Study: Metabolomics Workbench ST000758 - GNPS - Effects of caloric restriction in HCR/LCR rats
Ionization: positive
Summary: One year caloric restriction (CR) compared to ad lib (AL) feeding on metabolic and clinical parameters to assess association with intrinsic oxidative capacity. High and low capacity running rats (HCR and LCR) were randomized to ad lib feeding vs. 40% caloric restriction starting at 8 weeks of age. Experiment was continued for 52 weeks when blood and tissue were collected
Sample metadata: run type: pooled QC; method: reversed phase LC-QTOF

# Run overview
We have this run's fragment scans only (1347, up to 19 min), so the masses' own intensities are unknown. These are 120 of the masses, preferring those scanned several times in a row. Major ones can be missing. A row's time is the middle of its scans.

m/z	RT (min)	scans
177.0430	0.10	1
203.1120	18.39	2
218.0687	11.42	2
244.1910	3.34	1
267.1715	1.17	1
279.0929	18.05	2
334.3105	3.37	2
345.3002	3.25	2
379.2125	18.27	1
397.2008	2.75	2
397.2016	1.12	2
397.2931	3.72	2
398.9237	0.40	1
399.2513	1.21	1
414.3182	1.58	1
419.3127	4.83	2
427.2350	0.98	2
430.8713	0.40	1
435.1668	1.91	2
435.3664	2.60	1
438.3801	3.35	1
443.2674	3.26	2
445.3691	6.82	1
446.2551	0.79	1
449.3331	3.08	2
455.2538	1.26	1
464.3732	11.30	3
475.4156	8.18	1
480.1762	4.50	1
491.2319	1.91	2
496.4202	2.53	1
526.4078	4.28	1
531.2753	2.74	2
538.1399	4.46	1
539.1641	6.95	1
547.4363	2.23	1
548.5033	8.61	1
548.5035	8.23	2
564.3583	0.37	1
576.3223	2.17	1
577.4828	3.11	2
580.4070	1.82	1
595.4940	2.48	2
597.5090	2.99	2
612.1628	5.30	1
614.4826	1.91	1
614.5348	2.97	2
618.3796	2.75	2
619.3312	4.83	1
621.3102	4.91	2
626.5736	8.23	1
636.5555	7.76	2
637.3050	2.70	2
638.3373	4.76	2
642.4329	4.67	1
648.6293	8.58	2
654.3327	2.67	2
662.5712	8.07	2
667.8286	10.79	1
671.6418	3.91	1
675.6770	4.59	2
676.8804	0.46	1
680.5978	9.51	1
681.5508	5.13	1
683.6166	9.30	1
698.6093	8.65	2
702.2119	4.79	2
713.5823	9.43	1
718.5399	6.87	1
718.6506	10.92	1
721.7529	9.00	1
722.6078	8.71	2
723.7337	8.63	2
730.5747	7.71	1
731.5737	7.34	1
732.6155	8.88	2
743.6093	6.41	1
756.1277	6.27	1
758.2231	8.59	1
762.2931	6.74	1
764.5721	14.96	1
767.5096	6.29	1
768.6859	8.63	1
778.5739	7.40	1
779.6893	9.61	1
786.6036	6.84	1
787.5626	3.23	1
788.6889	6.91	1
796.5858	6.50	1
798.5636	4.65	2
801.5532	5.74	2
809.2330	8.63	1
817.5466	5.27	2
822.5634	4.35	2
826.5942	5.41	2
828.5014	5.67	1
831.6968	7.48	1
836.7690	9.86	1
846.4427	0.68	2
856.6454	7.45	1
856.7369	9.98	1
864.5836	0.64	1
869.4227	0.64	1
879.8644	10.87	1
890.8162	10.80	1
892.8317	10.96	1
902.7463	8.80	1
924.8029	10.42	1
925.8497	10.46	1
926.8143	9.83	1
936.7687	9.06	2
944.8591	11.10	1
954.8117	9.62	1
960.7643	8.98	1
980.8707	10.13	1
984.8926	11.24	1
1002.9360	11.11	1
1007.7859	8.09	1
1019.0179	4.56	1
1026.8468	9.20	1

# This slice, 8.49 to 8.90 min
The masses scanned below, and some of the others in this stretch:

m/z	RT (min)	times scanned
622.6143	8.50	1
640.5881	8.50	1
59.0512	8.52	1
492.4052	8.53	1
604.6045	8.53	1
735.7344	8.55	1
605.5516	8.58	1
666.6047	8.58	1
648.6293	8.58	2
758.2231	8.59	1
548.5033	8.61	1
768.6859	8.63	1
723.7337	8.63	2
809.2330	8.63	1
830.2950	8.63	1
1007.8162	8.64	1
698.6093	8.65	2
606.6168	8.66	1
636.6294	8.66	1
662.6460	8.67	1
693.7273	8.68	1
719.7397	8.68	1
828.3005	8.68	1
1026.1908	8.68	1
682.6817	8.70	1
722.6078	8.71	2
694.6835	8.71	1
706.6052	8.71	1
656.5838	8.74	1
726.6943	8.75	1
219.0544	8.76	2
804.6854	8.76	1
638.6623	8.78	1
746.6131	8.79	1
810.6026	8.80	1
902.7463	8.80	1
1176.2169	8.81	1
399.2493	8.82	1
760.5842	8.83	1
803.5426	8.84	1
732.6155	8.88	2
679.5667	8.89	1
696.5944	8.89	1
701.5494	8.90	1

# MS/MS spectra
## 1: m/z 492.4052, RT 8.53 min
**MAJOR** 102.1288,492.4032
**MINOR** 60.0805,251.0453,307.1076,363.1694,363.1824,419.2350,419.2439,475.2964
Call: Ion formula probably C30H54NO4+. A better scan would help confirm this.

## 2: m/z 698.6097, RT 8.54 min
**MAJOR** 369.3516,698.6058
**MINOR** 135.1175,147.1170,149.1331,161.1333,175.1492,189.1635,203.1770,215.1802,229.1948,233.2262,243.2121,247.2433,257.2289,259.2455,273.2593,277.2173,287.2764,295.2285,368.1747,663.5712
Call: Peaks explained: 663.5712 C45H75O3+, 369.3516 C27H45+, 295.2285 C18H31O3+. C45H80NO4+; most likely C45H76O4 as [M+NH4]+. No structure assigned. Class: Steroids and steroid derivatives.

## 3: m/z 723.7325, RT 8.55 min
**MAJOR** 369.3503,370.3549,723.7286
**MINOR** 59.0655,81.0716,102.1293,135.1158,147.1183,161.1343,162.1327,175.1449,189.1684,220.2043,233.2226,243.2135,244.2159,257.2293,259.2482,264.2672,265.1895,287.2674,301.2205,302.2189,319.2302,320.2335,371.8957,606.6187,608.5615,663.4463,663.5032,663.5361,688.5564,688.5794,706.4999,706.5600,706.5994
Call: Formula candidates: C46H95N2O3+, score 0.54. Top candidate: [M+H]+ of C46H94N2O3.

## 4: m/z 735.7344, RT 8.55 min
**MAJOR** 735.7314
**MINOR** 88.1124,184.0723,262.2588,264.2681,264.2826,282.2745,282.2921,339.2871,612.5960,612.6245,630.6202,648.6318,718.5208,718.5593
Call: Fragments with one fitting formula: 88.1124 C5H14N+. Formula candidates: C47H95N2O3+, score 0.18.

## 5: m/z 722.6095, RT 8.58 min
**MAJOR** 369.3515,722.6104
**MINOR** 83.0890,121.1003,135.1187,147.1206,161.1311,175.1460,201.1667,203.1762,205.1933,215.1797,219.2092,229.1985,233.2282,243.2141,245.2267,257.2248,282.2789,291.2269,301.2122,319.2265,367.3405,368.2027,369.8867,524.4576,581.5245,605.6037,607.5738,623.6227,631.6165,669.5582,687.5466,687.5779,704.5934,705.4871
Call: Ion formula probably C47H80NO4+. Another ion of the same compound would help confirm this.

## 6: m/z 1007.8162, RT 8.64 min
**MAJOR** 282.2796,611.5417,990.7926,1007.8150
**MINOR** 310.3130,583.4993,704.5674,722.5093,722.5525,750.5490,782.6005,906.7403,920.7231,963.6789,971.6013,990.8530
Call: Precursor loses NH3 to 990.7926. Assigned ions: 990.7926 C59H109NO8P+, 722.5093 C41H73NO7P+, 282.2796 C18H36NO+. Ion formula probably C59H112N2O8P+.
Chance of each structure for C59H108NO8P [M+NH4]+: CCCCCC=CCC=CCC=CCC=CCCCC(=O)OC(COC=CCCCCCCCCCCCCCCCC)COP(=O)(O)OCCNC(=O)CCCCCCCCCCCCCCC, p=27%; CCC=CCC=CCC=CCC=CCC=CCCCCCCCCCCCCCCCCCCCCCC(=O)OCC(O)COP(=O)(O)OCCNC(=O)CCCCCCCCCCCCCCC, p=7%; not listed, p=66%

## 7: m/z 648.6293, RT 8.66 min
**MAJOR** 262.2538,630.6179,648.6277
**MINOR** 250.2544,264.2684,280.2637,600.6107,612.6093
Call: Peaks explained: 630.6179 C42H80NO2+, 612.6093 C42H78NO+, 280.2637 C18H34NO+, 262.2538 C18H32N+. C42H82NO3+; most likely C42H81NO3 as [M+H]+. No structure assigned. Class: Sphingolipids.

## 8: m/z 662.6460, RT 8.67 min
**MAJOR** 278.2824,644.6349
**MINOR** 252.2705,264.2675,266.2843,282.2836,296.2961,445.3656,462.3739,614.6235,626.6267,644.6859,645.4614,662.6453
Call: Precursor loses H2O to 644.6349, 2 H2O to 626.6267. Assigned product ions: 644.6349 C43H82NO2+, 626.6267 C43H80NO+, 296.2961 C19H38NO+, 264.2675 C18H34N+. A weak lead: Cer 43:2;O2, C43H83NO3, [M+H]+.

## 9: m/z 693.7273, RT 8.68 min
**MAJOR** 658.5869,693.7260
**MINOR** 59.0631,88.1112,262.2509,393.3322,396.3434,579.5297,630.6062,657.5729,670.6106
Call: Reads as inorganic or metal-containing ion. A better scan would help confirm this.

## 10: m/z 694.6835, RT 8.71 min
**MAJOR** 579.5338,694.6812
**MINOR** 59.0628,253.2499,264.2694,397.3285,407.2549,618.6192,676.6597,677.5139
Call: Reads as inorganic or metal-containing ion.

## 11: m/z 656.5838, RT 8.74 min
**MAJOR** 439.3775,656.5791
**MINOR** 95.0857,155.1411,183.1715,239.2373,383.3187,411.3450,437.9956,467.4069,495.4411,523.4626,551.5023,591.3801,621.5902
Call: Assigned product ions: 495.4411 C31H59O4+, 439.3775 C27H51O4+, 411.3450 C25H47O4+, 383.3187 C23H43O4+. triacylglycerol; TG 36:0; C39H74O6; [M+NH4]+.

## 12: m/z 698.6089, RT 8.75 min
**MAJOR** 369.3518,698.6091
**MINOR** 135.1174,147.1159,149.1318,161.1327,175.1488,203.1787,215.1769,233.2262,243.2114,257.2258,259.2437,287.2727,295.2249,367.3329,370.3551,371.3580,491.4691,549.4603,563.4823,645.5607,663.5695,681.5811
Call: Fragment formulas: 663.5695 C45H75O3+, 645.5607 C45H73O2+, 369.3518 C27H45+. C45H80NO4+; most likely C45H76O4 as [M+NH4]+. No structure assigned. Class: Steroids and steroid derivatives.

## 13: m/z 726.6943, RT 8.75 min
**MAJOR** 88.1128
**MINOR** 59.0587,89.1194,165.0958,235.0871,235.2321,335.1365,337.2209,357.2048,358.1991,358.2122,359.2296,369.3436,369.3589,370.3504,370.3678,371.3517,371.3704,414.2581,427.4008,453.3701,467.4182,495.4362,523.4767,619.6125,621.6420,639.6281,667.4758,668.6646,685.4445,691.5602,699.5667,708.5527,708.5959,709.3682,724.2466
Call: Fragments with one fitting formula: 88.1128 C5H14N+. Formula candidates: C45H92NO5+, score 0.22.

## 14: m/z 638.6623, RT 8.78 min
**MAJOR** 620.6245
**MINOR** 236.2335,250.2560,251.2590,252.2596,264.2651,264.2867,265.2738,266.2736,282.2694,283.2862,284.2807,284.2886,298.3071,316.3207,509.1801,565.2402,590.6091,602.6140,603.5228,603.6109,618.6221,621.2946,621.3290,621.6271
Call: Reads as inorganic or metal-containing ion.

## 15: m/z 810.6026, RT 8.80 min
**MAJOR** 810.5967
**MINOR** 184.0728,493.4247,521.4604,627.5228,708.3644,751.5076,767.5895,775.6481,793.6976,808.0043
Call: Fragments: 493.4247 C31H57O4+, 184.0728 C5H15NO4P+. phosphatidylcholine; PC 38:4; C46H84NO8P; [M+H]+. Sum composition; the individual chains are not resolved.

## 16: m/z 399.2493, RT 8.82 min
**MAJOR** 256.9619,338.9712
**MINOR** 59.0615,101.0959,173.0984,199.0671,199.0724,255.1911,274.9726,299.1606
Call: Fragments: 299.1606 C12H28O6P+, 199.0724 C6H16O5P+, 101.0959 C6H13O+. Ion formula probably C18H40O7P+.

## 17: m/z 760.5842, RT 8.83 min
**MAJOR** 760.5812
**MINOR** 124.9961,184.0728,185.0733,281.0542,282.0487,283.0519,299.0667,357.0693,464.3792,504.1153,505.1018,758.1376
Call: [M+H]+ of PC 34:1, C42H82NO8P (rule-based lipid annotation).

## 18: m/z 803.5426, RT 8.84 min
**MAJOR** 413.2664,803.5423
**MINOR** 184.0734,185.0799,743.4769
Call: Ion formula probably C48H76NaO8+. Class: Steroids and steroid derivatives.

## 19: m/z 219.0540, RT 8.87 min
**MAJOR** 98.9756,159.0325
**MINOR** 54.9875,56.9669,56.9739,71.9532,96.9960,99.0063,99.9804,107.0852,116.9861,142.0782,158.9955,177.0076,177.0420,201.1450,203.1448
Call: Reads as metal adduct ion.

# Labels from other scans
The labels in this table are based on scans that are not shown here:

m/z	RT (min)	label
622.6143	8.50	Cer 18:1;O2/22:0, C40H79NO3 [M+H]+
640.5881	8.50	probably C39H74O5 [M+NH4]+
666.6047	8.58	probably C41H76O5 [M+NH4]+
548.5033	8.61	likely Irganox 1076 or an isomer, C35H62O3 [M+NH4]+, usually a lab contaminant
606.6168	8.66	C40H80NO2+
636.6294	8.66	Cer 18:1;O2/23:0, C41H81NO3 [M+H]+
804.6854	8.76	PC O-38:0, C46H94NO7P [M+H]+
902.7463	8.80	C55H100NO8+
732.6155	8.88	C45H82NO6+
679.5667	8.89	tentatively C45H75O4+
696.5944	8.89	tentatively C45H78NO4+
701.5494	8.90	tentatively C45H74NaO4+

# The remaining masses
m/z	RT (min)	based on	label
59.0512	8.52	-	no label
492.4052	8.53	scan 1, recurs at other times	tentatively C30H54NO4+ (perhaps background, or a peak's tail)
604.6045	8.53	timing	probably [M+H-H2O]+ of the molecule that gives 622.6143 (Cer 18:1;O2/22:0)
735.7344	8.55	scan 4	no label
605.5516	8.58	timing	probably [M+H-H2O]+ of the molecule that gives 640.5881 (C39H74O5)
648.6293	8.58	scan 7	probably C42H81NO3 [M+H]+
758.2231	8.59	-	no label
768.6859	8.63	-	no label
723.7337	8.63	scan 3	no label
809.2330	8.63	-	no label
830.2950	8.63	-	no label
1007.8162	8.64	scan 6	tentatively C59H112N2O8P+
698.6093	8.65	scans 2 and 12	probably C45H76O4 [M+NH4]+
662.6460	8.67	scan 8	tentatively Cer 43:2;O2, C43H83NO3 [M+H]+
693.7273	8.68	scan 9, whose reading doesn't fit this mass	no label
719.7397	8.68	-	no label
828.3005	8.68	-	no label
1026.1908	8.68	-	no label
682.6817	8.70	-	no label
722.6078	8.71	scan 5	tentatively C47H80NO4+
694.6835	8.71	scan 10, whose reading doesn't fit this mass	no label
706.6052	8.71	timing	probably [M+2Na-H]+ of the molecule that gives 662.6460 (tentatively Cer 43:2;O2)
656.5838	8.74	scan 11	TG 36:0, C39H74O6 [M+NH4]+
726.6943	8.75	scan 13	no label
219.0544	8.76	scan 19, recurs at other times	probably a metal adduct ion (perhaps background, or a peak's tail)
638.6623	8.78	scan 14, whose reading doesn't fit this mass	no label
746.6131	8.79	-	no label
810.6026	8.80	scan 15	PC 38:4, C46H84NO8P [M+H]+
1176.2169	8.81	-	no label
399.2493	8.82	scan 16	tentatively C18H40O7P+
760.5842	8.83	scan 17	PC 34:1, C42H82NO8P [M+H]+
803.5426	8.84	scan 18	tentatively C48H76NaO8+

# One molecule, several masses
- At 8.50 min, 2 masses probably come from one molecule, Cer 18:1;O2/22:0 (C40H79NO3): 622.6143 [M+H]+ and 604.6045 [M+H-H2O]+.
- At 8.50 min, 2 masses probably come from one molecule, C39H74O5: 640.5881 [M+NH4]+ and 605.5516 [M+H-H2O]+.
- At 8.67 min, 2 masses probably come from one molecule, tentatively Cer 43:2;O2 (C43H83NO3): 662.6460 [M+H]+ and 706.6052 [M+2Na-H]+.